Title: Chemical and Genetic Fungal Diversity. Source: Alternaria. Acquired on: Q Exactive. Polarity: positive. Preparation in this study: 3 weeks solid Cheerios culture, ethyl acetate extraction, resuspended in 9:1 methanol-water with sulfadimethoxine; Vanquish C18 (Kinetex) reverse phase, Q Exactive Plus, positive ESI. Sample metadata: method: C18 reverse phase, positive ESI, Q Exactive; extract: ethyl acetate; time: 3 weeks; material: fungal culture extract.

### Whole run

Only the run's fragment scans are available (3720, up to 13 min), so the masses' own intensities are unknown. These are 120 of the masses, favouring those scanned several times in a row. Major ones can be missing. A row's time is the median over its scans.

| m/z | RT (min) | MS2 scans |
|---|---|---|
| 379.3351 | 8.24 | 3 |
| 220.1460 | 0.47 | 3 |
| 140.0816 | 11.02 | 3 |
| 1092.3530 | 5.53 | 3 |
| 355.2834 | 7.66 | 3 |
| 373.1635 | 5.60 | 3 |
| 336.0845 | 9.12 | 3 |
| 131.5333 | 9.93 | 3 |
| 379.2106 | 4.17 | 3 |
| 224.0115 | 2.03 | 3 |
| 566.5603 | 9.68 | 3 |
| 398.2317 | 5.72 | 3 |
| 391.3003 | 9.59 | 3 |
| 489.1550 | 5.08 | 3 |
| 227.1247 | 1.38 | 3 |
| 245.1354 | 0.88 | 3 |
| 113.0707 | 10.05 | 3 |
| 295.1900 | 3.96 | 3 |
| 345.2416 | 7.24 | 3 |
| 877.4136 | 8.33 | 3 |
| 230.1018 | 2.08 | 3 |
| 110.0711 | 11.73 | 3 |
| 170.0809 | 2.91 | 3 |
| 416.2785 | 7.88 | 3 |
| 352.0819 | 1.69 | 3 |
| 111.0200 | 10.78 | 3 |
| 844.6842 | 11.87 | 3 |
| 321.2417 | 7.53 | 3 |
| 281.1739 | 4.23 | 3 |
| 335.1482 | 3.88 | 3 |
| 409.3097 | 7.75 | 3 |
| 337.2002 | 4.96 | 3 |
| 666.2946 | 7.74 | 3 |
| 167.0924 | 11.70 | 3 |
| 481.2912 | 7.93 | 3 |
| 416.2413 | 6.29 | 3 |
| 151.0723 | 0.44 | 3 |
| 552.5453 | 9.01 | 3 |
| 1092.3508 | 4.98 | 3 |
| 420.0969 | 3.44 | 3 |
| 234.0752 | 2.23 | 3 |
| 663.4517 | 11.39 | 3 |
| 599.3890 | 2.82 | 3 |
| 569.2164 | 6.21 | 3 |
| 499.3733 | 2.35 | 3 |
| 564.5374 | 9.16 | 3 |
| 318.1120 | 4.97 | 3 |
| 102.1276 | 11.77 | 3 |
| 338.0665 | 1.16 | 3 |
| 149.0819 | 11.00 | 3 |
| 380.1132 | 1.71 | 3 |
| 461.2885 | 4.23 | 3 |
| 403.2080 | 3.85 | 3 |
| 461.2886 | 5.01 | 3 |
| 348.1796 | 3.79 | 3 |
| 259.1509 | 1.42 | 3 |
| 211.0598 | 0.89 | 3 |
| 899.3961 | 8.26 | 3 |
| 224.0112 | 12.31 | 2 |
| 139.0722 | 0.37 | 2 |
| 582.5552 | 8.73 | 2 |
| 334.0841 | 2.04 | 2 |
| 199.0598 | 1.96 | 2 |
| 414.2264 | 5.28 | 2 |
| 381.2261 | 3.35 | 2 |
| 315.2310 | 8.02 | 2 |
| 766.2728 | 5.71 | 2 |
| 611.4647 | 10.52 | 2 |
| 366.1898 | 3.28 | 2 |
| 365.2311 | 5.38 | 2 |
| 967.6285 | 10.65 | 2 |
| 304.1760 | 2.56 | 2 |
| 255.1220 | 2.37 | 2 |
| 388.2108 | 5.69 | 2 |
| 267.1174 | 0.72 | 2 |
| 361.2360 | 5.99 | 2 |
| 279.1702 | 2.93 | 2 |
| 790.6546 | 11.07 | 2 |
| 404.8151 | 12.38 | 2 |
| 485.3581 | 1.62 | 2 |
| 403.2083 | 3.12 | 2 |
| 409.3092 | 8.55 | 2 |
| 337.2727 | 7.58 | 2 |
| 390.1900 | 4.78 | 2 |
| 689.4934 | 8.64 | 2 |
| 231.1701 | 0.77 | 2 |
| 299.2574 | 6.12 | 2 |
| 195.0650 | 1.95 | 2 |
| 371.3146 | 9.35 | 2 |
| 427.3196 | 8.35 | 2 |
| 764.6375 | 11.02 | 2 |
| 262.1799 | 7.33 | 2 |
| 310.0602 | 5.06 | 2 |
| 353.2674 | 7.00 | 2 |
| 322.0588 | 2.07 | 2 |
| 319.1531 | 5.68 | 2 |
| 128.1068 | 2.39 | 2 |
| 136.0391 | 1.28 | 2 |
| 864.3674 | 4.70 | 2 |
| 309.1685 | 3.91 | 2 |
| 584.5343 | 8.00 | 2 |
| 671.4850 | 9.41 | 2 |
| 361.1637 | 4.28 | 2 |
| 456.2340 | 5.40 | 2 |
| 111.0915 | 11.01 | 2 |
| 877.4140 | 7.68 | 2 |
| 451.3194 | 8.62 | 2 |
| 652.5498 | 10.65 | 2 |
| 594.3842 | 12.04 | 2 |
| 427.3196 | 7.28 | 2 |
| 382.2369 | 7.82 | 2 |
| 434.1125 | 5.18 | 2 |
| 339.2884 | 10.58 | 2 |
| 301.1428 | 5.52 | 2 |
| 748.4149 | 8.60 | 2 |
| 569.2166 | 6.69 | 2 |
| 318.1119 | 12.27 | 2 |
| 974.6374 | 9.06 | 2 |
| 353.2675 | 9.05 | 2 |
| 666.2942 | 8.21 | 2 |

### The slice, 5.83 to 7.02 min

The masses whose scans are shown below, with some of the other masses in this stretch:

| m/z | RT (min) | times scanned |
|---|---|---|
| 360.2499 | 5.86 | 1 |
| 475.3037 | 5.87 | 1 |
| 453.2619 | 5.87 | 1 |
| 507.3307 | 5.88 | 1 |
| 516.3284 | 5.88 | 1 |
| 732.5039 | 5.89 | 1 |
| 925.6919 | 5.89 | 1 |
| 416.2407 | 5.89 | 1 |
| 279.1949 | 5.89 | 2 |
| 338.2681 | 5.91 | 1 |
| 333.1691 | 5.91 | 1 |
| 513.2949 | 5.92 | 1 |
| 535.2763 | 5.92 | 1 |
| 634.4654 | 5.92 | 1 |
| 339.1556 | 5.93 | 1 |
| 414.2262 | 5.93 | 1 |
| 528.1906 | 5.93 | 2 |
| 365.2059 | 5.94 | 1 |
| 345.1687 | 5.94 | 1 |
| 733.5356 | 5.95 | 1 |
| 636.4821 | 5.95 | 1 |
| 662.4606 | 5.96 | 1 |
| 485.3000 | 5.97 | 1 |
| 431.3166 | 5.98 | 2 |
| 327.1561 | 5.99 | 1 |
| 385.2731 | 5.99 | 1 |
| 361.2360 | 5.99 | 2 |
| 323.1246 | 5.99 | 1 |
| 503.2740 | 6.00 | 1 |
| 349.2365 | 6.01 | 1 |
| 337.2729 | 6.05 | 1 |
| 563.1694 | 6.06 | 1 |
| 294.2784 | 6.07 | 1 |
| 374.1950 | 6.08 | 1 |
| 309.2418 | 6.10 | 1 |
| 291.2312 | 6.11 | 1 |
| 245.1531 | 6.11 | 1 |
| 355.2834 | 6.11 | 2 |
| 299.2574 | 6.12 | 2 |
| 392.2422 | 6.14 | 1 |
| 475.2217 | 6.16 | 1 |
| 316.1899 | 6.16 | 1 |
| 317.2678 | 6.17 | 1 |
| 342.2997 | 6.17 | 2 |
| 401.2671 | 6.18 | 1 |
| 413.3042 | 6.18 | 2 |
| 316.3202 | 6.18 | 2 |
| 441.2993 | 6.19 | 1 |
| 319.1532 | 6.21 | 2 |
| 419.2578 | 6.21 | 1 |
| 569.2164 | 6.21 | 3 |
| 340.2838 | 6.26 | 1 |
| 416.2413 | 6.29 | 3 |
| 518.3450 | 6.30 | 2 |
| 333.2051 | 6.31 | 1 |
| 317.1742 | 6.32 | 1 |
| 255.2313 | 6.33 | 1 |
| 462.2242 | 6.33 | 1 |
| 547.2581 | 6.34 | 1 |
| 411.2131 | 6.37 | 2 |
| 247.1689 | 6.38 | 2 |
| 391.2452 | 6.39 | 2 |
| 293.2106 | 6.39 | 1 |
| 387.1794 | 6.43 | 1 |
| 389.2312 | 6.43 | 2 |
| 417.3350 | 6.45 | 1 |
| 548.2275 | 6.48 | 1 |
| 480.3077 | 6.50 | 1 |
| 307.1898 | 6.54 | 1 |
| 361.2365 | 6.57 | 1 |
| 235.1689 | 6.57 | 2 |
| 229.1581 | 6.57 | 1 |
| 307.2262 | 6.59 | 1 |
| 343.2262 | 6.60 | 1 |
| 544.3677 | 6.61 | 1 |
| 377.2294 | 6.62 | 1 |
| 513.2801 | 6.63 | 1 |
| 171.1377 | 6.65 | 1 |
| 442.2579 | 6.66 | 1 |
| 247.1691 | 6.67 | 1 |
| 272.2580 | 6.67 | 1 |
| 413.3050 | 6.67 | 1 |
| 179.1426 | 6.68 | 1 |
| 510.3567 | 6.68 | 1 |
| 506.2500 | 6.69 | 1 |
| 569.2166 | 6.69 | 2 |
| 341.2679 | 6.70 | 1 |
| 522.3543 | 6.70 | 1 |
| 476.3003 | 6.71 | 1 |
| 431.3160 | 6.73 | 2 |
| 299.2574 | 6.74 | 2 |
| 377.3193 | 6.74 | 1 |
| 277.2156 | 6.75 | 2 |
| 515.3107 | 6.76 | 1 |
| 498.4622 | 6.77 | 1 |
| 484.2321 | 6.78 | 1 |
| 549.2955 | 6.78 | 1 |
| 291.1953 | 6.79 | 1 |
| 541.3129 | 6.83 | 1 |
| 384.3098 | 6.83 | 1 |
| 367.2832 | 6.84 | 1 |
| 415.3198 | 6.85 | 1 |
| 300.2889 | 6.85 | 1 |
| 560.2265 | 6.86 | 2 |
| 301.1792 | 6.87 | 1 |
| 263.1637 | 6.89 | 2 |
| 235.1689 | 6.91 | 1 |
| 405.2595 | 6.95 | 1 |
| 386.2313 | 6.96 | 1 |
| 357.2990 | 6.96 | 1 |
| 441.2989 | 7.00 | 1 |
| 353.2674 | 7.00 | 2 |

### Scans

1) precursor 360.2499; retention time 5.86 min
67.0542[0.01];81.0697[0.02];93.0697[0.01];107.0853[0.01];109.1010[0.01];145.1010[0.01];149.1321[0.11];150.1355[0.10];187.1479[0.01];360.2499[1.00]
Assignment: Ion formula probably C20H35NNaO3+. Another ion of the same compound would help confirm this.
Assigned peaks: m/z 360.2499 C20H35NNaO3+ precursor; m/z 187.1479 C14H19+; m/z 149.1321 C11H17+; m/z 145.1010 C11H13+; m/z 109.1010 C8H13+; m/z 107.0853 C8H11+; m/z 93.0697 C7H9+; m/z 81.0697 C6H9+; m/z 67.0542 C5H7+

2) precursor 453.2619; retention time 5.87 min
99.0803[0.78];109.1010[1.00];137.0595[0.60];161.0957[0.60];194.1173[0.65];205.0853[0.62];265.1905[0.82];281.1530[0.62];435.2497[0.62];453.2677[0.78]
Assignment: Fragments with one fitting formula: 137.0595 C8H9O2+, 109.1010 C8H13+, 99.0803 C6H11O+. Ranked ion formulas (unconfirmed): C22H38N4O4P+ 0.08.

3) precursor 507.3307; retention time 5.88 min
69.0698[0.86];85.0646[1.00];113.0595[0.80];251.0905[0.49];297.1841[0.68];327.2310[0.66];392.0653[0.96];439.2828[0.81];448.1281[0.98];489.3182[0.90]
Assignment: Likely formula C29H46O7 ([M+H]+, ion C29H47O7+).
Assigned peaks: m/z 439.2828 C28H39O4+; m/z 327.2310 C22H31O2+ loss of C7H16O5; m/z 251.0905 C13H15O5+; m/z 113.0595 C6H9O2+; m/z 85.0646 C5H9O+; m/z 69.0698 C5H9+

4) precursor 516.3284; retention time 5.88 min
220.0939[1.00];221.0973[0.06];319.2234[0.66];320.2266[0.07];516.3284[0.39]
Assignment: Likely formula C28H47NO6 ([M+Na]+, ion C28H47NNaO6+).
Assigned peaks: m/z 516.3284 C28H47NNaO6+ precursor; m/z 319.2234 C18H32NaO3+ loss of C10H15NO3; m/z 220.0939 C10H15NNaO3+

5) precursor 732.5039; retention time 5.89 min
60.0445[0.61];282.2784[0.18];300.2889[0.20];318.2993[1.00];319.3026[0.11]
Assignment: Ranked ion formulas (unconfirmed): C42H70NO9+ 0.60. Top candidate: [M+H]+ of C42H69NO9. Assuming C42H70NO9+: assigned product ions: 318.2993 C18H40NO3+, 300.2889 C18H38NO2+, 282.2784 C18H36NO+, 60.0445 C2H6NO+.

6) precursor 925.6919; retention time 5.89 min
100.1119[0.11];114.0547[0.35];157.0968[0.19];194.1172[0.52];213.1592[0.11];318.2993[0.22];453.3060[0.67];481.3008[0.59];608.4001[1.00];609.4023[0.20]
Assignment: Fragments with one fitting formula: 157.0968 C7H13N2O2+, 114.0547 C5H8NO2+, 100.1119 C6H14N+.

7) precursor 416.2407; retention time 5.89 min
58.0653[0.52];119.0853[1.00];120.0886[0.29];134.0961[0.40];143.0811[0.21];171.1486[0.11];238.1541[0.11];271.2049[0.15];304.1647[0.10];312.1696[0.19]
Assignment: Likely formula C24H33NO5 ([M+H]+, ion C24H34NO5+).
Assigned peaks: m/z 271.2049 C19H27O+ loss of C5H7NO4; m/z 134.0961 C9H12N+; m/z 119.0853 C9H11+; m/z 58.0653 C3H8N+

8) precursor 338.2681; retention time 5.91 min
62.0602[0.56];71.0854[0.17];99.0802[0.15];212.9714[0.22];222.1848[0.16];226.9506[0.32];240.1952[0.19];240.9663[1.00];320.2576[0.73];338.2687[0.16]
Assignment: Composition C20H36NO3+; not identified further.
Assigned peaks: m/z 338.2687 C20H36NO3+ precursor; m/z 320.2576 C20H34NO2+ loss of H2O; m/z 240.1952 C14H26NO2+ loss of C6H10O; m/z 222.1848 C14H24NO+ loss of C6H12O2; m/z 99.0802 C6H11O+; m/z 71.0854 C5H11+; m/z 62.0602 C2H8NO+

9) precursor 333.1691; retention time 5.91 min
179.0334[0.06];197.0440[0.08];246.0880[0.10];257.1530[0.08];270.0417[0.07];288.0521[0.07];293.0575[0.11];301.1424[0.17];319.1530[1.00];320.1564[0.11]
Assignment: Neutral losses: CH4O to 301.1424. Ranked ion formulas (unconfirmed): C19H25O5+ 0.58. Assuming C19H25O5+: fragment formulas: 319.1530 C18H23O5+, 301.1424 C18H21O4+, 257.1530 C17H21O2+, 197.0440 C9H9O5+, 179.0334 C9H7O4+.

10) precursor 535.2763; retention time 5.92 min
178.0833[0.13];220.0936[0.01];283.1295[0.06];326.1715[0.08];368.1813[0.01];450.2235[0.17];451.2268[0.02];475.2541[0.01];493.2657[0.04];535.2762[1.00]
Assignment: Likely formula C29H40N2O6 ([M+Na]+, ion C29H40N2NaO6+).
Assigned peaks: m/z 535.2762 C29H40N2NaO6+ precursor; m/z 493.2657 C27H38N2NaO5+ loss of C2H2O; m/z 475.2541 C27H36N2NaO4+ loss of C2H4O2; m/z 450.2235 C25H33NNaO5+ loss of C4H7NO; m/z 368.1813 C20H27NNaO4+ loss of C9H13NO2; m/z 326.1715 C18H25NNaO3+; m/z 283.1295 C16H20NaO3+; m/z 220.0936 C10H15NNaO3+; m/z 178.0833 C8H13NNaO2+

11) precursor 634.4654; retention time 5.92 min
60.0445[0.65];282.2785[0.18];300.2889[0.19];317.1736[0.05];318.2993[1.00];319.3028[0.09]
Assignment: Ion formula probably C37H64NO7+.
Assigned peaks: m/z 318.2993 C18H40NO3+; m/z 317.1736 C19H25O4+; m/z 300.2889 C18H38NO2+; m/z 282.2785 C18H36NO+; m/z 60.0445 C2H6NO+

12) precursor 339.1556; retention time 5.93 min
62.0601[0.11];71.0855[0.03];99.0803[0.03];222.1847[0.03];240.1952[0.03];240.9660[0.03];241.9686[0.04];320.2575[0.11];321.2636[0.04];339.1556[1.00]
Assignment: Fragments with one fitting formula: 99.0803 C6H11O+, 71.0855 C5H11+, 62.0601 C2H8NO+.

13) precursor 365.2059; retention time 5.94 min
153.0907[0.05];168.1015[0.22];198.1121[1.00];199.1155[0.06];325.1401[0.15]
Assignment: Ranked ion formulas (unconfirmed): C19H29N2O5+ 0.17.

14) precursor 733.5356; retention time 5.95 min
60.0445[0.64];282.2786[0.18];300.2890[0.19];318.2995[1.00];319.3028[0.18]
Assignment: Fragments with one fitting formula: 60.0445 C2H6NO+. Ranked ion formulas (unconfirmed): C42H73N2O8+ 0.15.

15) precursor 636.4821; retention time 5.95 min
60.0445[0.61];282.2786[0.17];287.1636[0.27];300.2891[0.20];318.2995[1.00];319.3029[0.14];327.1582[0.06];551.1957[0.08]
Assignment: Likely formula C37H65NO7 ([M+H]+, ion C37H66NO7+).
Assigned peaks: m/z 327.1582 C20H23O4+; m/z 318.2995 C18H40NO3+; m/z 300.2891 C18H38NO2+; m/z 287.1636 C18H23O3+; m/z 282.2786 C18H36NO+; m/z 60.0445 C2H6NO+

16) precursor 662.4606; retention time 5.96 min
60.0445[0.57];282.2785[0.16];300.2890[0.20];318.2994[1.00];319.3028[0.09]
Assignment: Ranked ion formulas (unconfirmed): C38H64NO8+ 0.85. Top candidate: [M+H]+ of C38H63NO8. Assuming C38H64NO8+: assigned ions: 318.2994 C18H40NO3+, 300.2890 C18H38NO2+, 282.2785 C18H36NO+, 60.0445 C2H6NO+.

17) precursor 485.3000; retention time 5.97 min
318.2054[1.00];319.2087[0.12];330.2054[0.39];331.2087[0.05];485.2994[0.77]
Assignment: Likely formula C28H40N2O5 ([M+H]+, ion C28H41N2O5+).
Possible structures for C28H40N2O5 [M+H]+ (probability): CCC1CN2CCc3cc(OC)c(OC)c(O)c3C2CC1CC1NCCC2CC(=O)C(OC)=CC21 (in silico): 0.08; CCC1CN2CCc3c(cc(OC)c(OC)c3O)C2CC1CC1NCCC2CC(=O)C(OC)=CC21 (in silico): 0.06; not listed: 0.86
Assigned peaks: m/z 485.2994 C28H41N2O5+ precursor; m/z 330.2054 C20H28NO3+ loss of C8H13NO2; m/z 318.2054 C19H28NO3+ loss of C9H13NO2

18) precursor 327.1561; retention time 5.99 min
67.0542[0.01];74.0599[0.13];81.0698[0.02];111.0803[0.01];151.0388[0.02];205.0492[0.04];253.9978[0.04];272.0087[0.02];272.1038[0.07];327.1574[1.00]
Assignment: Likely formula C18H24O4 ([M+Na]+, ion C18H24NaO4+).

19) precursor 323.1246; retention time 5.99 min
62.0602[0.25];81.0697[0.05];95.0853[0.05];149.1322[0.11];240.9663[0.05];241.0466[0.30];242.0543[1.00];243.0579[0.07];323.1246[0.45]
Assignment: Likely formula C18H20O4 ([M+Na]+, ion C18H20NaO4+).
Assigned peaks: m/z 323.1246 C18H20NaO4+ precursor; m/z 242.0543 C12H11NaO4+•; m/z 241.0466 C12H10NaO4+ loss of C6H10; m/z 149.1322 C11H17+ loss of C7H3NaO4; m/z 95.0853 C7H11+; m/z 81.0697 C6H9+

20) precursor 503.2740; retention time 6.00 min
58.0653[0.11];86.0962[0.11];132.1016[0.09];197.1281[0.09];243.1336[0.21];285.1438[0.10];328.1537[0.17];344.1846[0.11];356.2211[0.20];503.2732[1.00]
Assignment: Ranked ion formulas (unconfirmed): C27H39N2O7+ 0.79. Top candidate: [M+H]+ of C27H38N2O7. Assuming C27H39N2O7+: peaks explained: 356.2211 C22H30NO3+, 344.1846 C20H26NO4+, 328.1537 C19H22NO4+, 285.1438 C13H21N2O5+, 243.1336 C11H19N2O4+, 197.1281 C10H17N2O2+, 132.1016 C6H14NO2+, 86.0962 C5H12N+, 58.0653 C3H8N+.

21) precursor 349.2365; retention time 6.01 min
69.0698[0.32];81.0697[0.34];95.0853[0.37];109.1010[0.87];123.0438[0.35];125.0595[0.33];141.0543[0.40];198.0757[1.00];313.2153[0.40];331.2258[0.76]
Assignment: Likely formula C21H32O4 ([M+H]+, ion C21H33O4+). Class: Prenol lipids.
Assigned peaks: m/z 331.2258 C21H31O3+ loss of H2O; m/z 313.2153 C21H29O2+ loss of 2 H2O; m/z 141.0543 C7H9O3+; m/z 125.0595 C7H9O2+; m/z 123.0438 C7H7O2+; m/z 109.1010 C8H13+; m/z 95.0853 C7H11+; m/z 81.0697 C6H9+; m/z 69.0698 C5H9+

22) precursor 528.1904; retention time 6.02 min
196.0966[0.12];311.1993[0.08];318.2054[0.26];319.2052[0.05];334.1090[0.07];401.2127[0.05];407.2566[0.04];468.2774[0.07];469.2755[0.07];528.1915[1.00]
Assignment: Ion formula probably C29H24FN7NaO+. A better scan would help confirm this.

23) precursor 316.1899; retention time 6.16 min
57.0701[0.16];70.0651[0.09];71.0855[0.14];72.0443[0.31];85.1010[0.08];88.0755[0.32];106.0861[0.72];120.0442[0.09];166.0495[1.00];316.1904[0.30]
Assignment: Ion formula probably C19H26NO3+.
Assigned peaks: m/z 316.1904 C19H26NO3+ precursor; m/z 166.0495 C8H8NO3+ loss of C11H18; m/z 120.0442 C7H6NO+ loss of C12H20O2; m/z 106.0861 C4H12NO2+; m/z 88.0755 C4H10NO+; m/z 85.1010 C6H13+; m/z 72.0443 C3H6NO+; m/z 71.0855 C5H11+; m/z 70.0651 C4H8N+; m/z 57.0701 C4H9+

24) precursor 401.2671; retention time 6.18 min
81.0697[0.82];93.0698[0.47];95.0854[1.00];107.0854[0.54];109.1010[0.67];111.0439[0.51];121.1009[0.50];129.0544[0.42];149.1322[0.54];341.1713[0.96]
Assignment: Fragments with one fitting formula: 149.1322 C11H17+, 129.0544 C6H9O3+, 121.1009 C9H13+, 111.0439 C6H7O2+, 109.1010 C8H13+, 107.0854 C8H11+, 95.0854 C7H11+, 93.0698 C7H9+, 81.0697 C6H9+.

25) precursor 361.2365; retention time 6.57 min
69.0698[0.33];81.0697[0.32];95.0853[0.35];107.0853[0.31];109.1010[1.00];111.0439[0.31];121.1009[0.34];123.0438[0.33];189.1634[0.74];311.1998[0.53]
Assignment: Composition C22H33O4+; not identified further.
Assigned peaks: m/z 311.1998 C21H27O2+; m/z 189.1634 C14H21+ loss of C8H12O4; m/z 123.0438 C7H7O2+; m/z 121.1009 C9H13+; m/z 111.0439 C6H7O2+; m/z 109.1010 C8H13+; m/z 107.0853 C8H11+; m/z 95.0853 C7H11+; m/z 81.0697 C6H9+; m/z 69.0698 C5H9+

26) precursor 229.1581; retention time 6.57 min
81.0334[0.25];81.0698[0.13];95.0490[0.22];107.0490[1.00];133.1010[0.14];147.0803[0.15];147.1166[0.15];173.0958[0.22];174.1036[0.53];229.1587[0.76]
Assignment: Composition C16H21O+; not identified further.
Assigned peaks: m/z 229.1587 C16H21O+ precursor; m/z 174.1036 C12H14O+•; m/z 173.0958 C12H13O+ loss of C4H8; m/z 147.1166 C11H15+ loss of C5H6O; m/z 147.0803 C10H11O+ loss of C6H10; m/z 133.1010 C10H13+ loss of C6H8O; m/z 107.0490 C7H7O+ loss of C9H14; m/z 95.0490 C6H7O+ loss of C10H14; m/z 81.0698 C6H9+ loss of C10H12O; m/z 81.0334 C5H5O+ loss of C11H16

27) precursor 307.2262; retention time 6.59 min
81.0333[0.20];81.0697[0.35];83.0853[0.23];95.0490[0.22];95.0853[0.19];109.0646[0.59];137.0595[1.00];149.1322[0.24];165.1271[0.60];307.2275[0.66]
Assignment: Composition C19H31O3+; not identified further.
Assigned peaks: m/z 307.2275 C19H31O3+ precursor; m/z 165.1271 C11H17O+ loss of C8H14O2; m/z 149.1322 C11H17+ loss of C8H14O3; m/z 137.0595 C8H9O2+ loss of C11H22O; m/z 109.0646 C7H9O+ loss of C12H22O2; m/z 95.0853 C7H11+; m/z 95.0490 C6H7O+; m/z 83.0853 C6H11+; m/z 81.0697 C6H9+; m/z 81.0333 C5H5O+

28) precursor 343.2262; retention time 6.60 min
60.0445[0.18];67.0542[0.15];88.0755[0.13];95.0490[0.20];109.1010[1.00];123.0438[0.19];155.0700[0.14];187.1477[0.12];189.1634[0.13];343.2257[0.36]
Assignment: Composition C22H31O3+; not identified further.
Assigned peaks: m/z 343.2257 C22H31O3+ precursor; m/z 189.1634 C14H21+ loss of C8H10O3; m/z 187.1477 C14H19+ loss of C8H12O3; m/z 155.0700 C8H11O3+ loss of C14H20; m/z 123.0438 C7H7O2+; m/z 109.1010 C8H13+; m/z 95.0490 C6H7O+; m/z 67.0542 C5H7+

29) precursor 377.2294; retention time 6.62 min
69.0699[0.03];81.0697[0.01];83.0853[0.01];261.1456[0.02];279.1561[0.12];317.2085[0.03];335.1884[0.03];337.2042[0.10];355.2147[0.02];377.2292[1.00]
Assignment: Likely formula C20H34O5 ([M+Na]+, ion C20H34NaO5+).
Possible structures for C20H34O5 [M+Na]+ (probability): CCC1OC(=O)C(C)=CC(C)C(O)C(C)CCC(=O)C(C)C(O)C1C: 0.07; CCC1OC(=O)C(C)C(O)C(C)C(O)C(C)CCC(=O)C(C)=CC1C: 0.06; not listed: 0.87
Assigned peaks: m/z 377.2292 C20H34NaO5+ precursor; m/z 317.2085 C18H30NaO3+ loss of C2H4O2; m/z 279.1561 C14H24NaO4+ loss of C6H10O; m/z 261.1456 C14H22NaO3+ loss of C6H12O2; m/z 83.0853 C6H11+; m/z 81.0697 C6H9+; m/z 69.0699 C5H9+

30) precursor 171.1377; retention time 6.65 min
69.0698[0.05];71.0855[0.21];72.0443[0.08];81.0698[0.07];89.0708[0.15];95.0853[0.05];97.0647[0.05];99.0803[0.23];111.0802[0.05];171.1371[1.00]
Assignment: Likely formula C10H18O2 ([M+H]+, ion C10H19O2+).
Possible structures for C10H18O2 [M+H]+ (probability): 3-methylnonane-2,4-dione, CCCCCC(=O)C(C)C(C)=O: 0.12; not listed: 0.88
Assigned peaks: m/z 171.1371 C10H19O2+ precursor; m/z 111.0802 C7H11O+ loss of C3H8O; m/z 99.0803 C6H11O+ loss of C4H8O; m/z 97.0647 C6H9O+ loss of C4H10O; m/z 95.0853 C7H11+ loss of C3H8O2; m/z 81.0698 C6H9+ loss of C4H10O2; m/z 71.0855 C5H11+ loss of C5H8O2; m/z 69.0698 C5H9+ loss of C5H10O2

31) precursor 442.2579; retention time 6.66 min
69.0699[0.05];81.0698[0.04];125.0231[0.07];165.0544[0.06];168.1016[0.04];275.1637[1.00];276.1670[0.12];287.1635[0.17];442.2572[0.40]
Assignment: Ion formula probably C26H36NO5+.
Assigned peaks: m/z 442.2572 C26H36NO5+ precursor; m/z 287.1635 C18H23O3+ loss of C8H13NO2; m/z 275.1637 C17H23O3+ loss of C9H13NO2; m/z 168.1016 C9H14NO2+; m/z 165.0544 C9H9O3+; m/z 125.0231 C6H5O3+; m/z 81.0698 C6H9+; m/z 69.0699 C5H9+

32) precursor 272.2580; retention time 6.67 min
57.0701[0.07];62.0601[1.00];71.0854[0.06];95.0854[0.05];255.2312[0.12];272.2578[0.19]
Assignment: [M+H]+ of NAE 14:0, C16H33NO2 (rule-based lipid annotation). Branching and the place of the chain on the backbone are not determined.
Assigned peaks: m/z 272.2578 C16H34NO2+ precursor; m/z 255.2312 C16H31O2+ loss of NH3; m/z 95.0854 C7H11+; m/z 71.0854 C5H11+; m/z 62.0601 C2H8NO+; m/z 57.0701 C4H9+

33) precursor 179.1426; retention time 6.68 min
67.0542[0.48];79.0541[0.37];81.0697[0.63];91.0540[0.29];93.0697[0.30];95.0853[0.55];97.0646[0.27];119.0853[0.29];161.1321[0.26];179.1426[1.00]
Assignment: Composition C12H19O+; not identified further.
Assigned peaks: m/z 179.1426 C12H19O+ precursor; m/z 161.1321 C12H17+ loss of H2O; m/z 119.0853 C9H11+ loss of C3H8O; m/z 97.0646 C6H9O+ loss of C6H10; m/z 95.0853 C7H11+ loss of C5H8O; m/z 93.0697 C7H9+ loss of C5H10O; m/z 91.0540 C7H7+ loss of C5H12O; m/z 81.0697 C6H9+ loss of C6H10O; m/z 79.0541 C6H7+ loss of C6H12O; m/z 67.0542 C5H7+ loss of C7H12O

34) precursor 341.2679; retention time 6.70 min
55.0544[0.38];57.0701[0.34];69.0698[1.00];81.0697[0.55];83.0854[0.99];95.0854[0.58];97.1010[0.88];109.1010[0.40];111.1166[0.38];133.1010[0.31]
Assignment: Comes out with scan 30, and together they fit one molecule, C10H18O2, as [M+H]+ there and [2M+H]+ here. The ion is then C20H37O4+.
Assigned peaks: m/z 133.1010 C10H13+; m/z 111.1166 C8H15+; m/z 109.1010 C8H13+; m/z 97.1010 C7H13+; m/z 95.0854 C7H11+; m/z 83.0854 C6H11+; m/z 81.0697 C6H9+; m/z 69.0698 C5H9+; m/z 57.0701 C4H9+; m/z 55.0544 C4H7+

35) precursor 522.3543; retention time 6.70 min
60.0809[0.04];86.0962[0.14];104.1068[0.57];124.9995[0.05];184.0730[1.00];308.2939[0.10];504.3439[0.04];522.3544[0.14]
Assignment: lysophosphatidylcholine; LPC 18:1; C26H52NO7P; [M+H]+. Double-bond position and branching are not determined.
Assigned peaks: m/z 522.3544 C26H53NO7P+ precursor; m/z 504.3439 C26H51NO6P+ loss of H2O; m/z 308.2939 C20H38NO+; m/z 184.0730 C5H15NO4P+; m/z 124.9995 C2H6O4P+; m/z 104.1068 C5H14NO+; m/z 86.0962 C5H12N+; m/z 60.0809 C3H10N+

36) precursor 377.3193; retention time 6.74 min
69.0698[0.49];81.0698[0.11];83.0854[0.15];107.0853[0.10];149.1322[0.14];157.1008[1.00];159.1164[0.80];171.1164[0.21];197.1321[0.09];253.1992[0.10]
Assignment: Composition C28H41+; not identified further.
Possible structures for C28H44O2 [M+H-2H2O]+ (probability): CC1=C(C=CC2=CCCC3(C)C2CCC3C(C)C=CC(C)C(C)C)CC(O)CC1O: 0.06; CC(C)C(C)C=CC(C)C1CCC2C3=C(CCC21C)C1(C)CCC(O)CC1(O)C=C3 (in silico): 0.05; not listed: 0.89
Assigned peaks: m/z 197.1321 C15H17+ loss of C13H24; m/z 171.1164 C13H15+; m/z 159.1164 C12H15+; m/z 157.1008 C12H13+; m/z 149.1322 C11H17+; m/z 107.0853 C8H11+; m/z 83.0854 C6H11+; m/z 81.0698 C6H9+; m/z 69.0698 C5H9+

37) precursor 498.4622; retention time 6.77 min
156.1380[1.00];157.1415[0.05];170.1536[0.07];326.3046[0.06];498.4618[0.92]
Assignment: Likely formula C29H59N3O3 ([M+H]+, ion C29H60N3O3+).
Assigned peaks: m/z 498.4618 C29H60N3O3+ precursor; m/z 326.3046 C20H40NO2+ loss of C9H20N2O; m/z 170.1536 C10H20NO+; m/z 156.1380 C9H18NO+

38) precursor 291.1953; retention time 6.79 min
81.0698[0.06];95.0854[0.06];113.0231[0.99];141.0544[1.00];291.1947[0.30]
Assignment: Composition C18H27O3+; not identified further.
Assigned peaks: m/z 291.1947 C18H27O3+ precursor; m/z 141.0544 C7H9O3+ loss of C11H18; m/z 113.0231 C5H5O3+ loss of C13H22; m/z 95.0854 C7H11+ loss of C11H16O3; m/z 81.0698 C6H9+

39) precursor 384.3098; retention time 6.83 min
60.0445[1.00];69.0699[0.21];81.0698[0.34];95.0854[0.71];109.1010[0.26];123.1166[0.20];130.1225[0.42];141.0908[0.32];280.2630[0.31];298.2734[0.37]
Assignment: Composition C22H42NO4+; not identified further.
Assigned peaks: m/z 298.2734 C18H36NO2+ loss of C4H6O2; m/z 280.2630 C18H34NO+ loss of C4H8O3; m/z 141.0908 C8H13O2+; m/z 123.1166 C9H15+; m/z 109.1010 C8H13+; m/z 95.0854 C7H11+; m/z 81.0698 C6H9+; m/z 69.0699 C5H9+

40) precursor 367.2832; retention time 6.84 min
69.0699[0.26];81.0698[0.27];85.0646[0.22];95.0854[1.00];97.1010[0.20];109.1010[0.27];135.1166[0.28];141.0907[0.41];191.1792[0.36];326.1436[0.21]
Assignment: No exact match. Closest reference: MG 16:1 ([M+H-H2O]+ 311.2581), shifted by +56.0262 (+C3H4O). That gives C22H39O4+. The scaffold is a hypothesis.
Assigned peaks: m/z 141.0907 C8H13O2+; m/z 135.1166 C10H15+; m/z 109.1010 C8H13+; m/z 97.1010 C7H13+; m/z 95.0854 C7H11+; m/z 85.0646 C5H9O+; m/z 81.0698 C6H9+; m/z 69.0699 C5H9+

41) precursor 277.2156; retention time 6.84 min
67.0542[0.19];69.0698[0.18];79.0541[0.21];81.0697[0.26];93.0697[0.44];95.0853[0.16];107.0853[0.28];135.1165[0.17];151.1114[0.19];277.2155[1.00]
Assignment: Composition C18H29O2+; not identified further.
Assigned peaks: m/z 277.2155 C18H29O2+ precursor; m/z 151.1114 C10H15O+ loss of C8H14O; m/z 135.1165 C10H15+ loss of C8H14O2; m/z 107.0853 C8H11+ loss of C10H18O2; m/z 95.0853 C7H11+ loss of C11H18O2; m/z 93.0697 C7H9+ loss of C11H20O2; m/z 81.0697 C6H9+ loss of C12H20O2; m/z 79.0541 C6H7+ loss of C12H22O2; m/z 69.0698 C5H9+; m/z 67.0542 C5H7+

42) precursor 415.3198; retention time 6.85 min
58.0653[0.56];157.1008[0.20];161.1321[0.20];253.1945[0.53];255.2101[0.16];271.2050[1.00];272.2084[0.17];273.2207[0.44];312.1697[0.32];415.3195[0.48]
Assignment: Likely formula C27H42O3 ([M+H]+, ion C27H43O3+).
Possible structures for C27H42O3 [M+H]+ (probability): diosgenin, CC1CCC2(OC1)OC1CC3C4CC=C5CC(O)CCC5(C)C4CCC3(C)C1C2C: 0.33; CC1CCC2(OC1)OC1CC3C4CC(O)C5CC=CCC5(C)C4CCC3(C)C1C2C: 0.07; CC1CCC2(OC1)OC1CC3C4CC=C5CC(O)CCC5(C)C4CCC3C1(C)C2C: 0.05; CC1CCC2(OC1)OC1CC3C4CC5OC56CCCCC6(C)C4CCC3(C)C1C2C: 0.03; not listed: 0.52
Assigned peaks: m/z 415.3195 C27H43O3+ precursor; m/z 273.2207 C19H29O+ loss of C8H14O2; m/z 271.2050 C19H27O+ loss of C8H16O2; m/z 255.2101 C19H27+ loss of C8H16O3; m/z 253.1945 C19H25+ loss of C8H18O3; m/z 161.1321 C12H17+; m/z 157.1008 C12H13+

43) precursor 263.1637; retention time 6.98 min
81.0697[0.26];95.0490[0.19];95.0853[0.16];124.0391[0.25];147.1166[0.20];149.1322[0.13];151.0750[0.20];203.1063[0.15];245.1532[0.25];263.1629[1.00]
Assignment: Composition C16H23O3+; not identified further.
Possible structures for C16H24O4 [M+H-H2O]+ (probability): CC1CCCC=CC2CC(O)CC2C(O)C=CC(=O)O1: 0.28; not listed: 0.72
Assigned peaks: m/z 263.1629 C16H23O3+ precursor; m/z 245.1532 C16H21O2+ loss of H2O; m/z 203.1063 C13H15O2+ loss of C3H8O; m/z 151.0750 C9H11O2+ loss of C7H12O; m/z 149.1322 C11H17+ loss of C5H6O3; m/z 147.1166 C11H15+ loss of C5H8O3; m/z 95.0853 C7H11+ loss of C9H12O3; m/z 95.0490 C6H7O+ loss of C10H16O2; m/z 81.0697 C6H9+ loss of C10H14O3

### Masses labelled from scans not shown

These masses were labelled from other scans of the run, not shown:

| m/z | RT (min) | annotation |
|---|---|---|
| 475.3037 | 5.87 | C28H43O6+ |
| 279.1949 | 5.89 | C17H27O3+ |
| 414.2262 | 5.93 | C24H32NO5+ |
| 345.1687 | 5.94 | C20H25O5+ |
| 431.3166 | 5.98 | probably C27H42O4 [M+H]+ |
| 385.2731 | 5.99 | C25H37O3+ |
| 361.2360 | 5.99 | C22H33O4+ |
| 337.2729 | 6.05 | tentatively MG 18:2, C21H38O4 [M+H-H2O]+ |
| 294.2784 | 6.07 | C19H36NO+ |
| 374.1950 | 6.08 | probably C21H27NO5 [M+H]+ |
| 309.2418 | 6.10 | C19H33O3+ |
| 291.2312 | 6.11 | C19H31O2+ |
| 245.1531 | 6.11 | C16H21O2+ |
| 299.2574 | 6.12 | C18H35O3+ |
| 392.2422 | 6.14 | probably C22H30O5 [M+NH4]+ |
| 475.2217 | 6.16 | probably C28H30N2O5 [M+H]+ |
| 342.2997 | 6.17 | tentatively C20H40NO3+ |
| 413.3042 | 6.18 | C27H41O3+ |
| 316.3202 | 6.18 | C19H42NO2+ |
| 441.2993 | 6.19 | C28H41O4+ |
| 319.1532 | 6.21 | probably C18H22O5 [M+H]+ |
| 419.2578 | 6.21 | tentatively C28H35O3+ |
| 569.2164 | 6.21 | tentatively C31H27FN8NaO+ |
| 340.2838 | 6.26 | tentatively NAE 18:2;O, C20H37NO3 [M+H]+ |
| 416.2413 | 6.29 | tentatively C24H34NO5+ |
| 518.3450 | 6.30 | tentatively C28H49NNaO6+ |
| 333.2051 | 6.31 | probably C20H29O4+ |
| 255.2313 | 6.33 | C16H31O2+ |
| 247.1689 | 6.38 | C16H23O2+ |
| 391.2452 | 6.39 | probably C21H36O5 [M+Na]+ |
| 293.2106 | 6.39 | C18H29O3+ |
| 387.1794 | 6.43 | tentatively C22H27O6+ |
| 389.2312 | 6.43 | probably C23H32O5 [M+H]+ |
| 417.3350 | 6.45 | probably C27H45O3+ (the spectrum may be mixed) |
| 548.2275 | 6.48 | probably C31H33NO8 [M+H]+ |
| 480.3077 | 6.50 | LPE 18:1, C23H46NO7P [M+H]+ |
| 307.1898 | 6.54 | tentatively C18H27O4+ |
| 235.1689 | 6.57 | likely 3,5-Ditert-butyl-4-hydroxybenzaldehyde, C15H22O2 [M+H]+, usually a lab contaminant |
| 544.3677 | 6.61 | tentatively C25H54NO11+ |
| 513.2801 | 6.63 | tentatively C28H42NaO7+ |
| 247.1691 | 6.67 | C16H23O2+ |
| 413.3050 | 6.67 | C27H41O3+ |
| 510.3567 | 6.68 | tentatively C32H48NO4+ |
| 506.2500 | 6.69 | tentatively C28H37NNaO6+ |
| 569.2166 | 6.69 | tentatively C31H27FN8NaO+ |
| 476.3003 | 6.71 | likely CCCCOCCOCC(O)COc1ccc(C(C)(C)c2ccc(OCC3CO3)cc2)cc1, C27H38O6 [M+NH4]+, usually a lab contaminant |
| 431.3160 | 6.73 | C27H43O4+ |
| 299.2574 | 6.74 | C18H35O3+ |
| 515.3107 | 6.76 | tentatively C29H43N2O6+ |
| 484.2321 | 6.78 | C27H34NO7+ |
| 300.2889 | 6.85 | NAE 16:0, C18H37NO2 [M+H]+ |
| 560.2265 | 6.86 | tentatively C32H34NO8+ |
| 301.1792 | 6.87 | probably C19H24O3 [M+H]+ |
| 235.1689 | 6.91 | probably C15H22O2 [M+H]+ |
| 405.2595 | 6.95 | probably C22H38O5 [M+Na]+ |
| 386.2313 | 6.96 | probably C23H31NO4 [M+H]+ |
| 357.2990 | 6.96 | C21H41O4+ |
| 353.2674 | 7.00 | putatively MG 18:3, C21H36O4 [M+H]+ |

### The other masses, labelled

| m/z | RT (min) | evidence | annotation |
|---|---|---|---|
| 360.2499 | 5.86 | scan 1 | tentatively C20H35NNaO3+ |
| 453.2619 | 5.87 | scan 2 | unassigned |
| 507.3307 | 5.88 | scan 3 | probably C29H46O7 [M+H]+ |
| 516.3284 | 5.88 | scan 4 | probably C28H47NO6 [M+Na]+ |
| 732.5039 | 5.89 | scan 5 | unassigned |
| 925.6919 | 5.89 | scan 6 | unassigned |
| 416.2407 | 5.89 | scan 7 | probably C24H33NO5 [M+H]+ |
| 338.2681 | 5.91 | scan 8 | C20H36NO3+ |
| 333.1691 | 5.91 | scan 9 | unassigned |
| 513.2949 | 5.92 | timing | probably [M+H]+ of the molecule that gives 535.2763 (C29H40N2O6) |
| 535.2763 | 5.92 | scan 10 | probably C29H40N2O6 [M+Na]+ |
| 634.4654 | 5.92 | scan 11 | tentatively C37H64NO7+ |
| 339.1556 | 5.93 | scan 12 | unassigned |
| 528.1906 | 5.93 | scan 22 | tentatively C29H24FN7NaO+ |
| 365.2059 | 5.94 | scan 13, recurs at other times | unassigned (perhaps background, or a peak's tail) |
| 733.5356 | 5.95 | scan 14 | unassigned |
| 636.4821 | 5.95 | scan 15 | probably C37H65NO7 [M+H]+ |
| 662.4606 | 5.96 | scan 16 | unassigned |
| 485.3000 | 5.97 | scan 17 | probably C28H40N2O5 [M+H]+ |
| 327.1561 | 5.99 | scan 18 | probably C18H24O4 [M+Na]+ |
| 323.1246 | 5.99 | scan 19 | probably C18H20O4 [M+Na]+ |
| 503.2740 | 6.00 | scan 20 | unassigned |
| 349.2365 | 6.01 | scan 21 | probably C21H32O4 [M+H]+ |
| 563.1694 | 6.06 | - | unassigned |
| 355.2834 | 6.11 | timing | probably [M+H]+ of the molecule that gives 337.2729 (tentatively MG 18:2) |
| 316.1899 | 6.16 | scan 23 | tentatively C19H26NO3+ |
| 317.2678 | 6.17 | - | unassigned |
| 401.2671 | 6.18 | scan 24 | unassigned |
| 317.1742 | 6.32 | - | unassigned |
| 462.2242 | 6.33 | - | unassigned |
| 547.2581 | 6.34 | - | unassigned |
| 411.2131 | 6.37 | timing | probably [M+Na]+ of the molecule that gives 389.2312 (C23H32O5) |
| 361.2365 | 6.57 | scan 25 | C22H33O4+ |
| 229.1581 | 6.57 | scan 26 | C16H21O+ |
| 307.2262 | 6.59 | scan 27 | C19H31O3+ |
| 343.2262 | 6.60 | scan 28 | C22H31O3+ |
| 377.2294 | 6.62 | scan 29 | probably C20H34O5 [M+Na]+ |
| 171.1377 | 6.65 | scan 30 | probably C10H18O2 [M+H]+ |
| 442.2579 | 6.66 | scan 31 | tentatively C26H36NO5+ |
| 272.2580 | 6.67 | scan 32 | NAE 14:0, C16H33NO2 [M+H]+ |
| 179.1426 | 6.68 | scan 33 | C12H19O+ |
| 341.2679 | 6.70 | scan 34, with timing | probably [2M+H]+ of the molecule that gives 171.1377 (C10H18O2) |
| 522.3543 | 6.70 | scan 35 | LPC 18:1, C26H52NO7P [M+H]+ |
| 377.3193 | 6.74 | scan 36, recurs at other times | C28H41+ (perhaps background, or a peak's tail) |
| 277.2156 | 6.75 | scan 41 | C18H29O2+ |
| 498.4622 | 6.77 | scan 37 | probably C29H59N3O3 [M+H]+ |
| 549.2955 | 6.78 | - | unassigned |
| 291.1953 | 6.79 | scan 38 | C18H27O3+ |
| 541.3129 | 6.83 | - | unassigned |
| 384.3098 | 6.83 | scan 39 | C22H42NO4+ |
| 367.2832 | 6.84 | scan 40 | C22H39O4+ |
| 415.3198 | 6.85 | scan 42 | probably C27H42O3 [M+H]+ |
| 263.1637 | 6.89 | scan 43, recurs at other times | C16H23O3+ (perhaps background, or a peak's tail) |
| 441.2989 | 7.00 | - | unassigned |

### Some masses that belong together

- At 5.92 min, 2 masses probably come from one molecule, C29H40N2O6: 535.2763 [M+Na]+ and 513.2949 [M+H]+.
- At 6.05 min, 2 masses probably come from one molecule, tentatively MG 18:2 (C21H38O4): 337.2729 [M+H-H2O]+ and 355.2834 [M+H]+.
- At 6.43 min, 2 masses probably come from one molecule, C23H32O5: 389.2312 [M+H]+ and 411.2131 [M+Na]+.
- At 6.65 min, 2 masses probably come from one molecule, C10H18O2: 171.1377 [M+H]+ and 341.2679 [2M+H]+.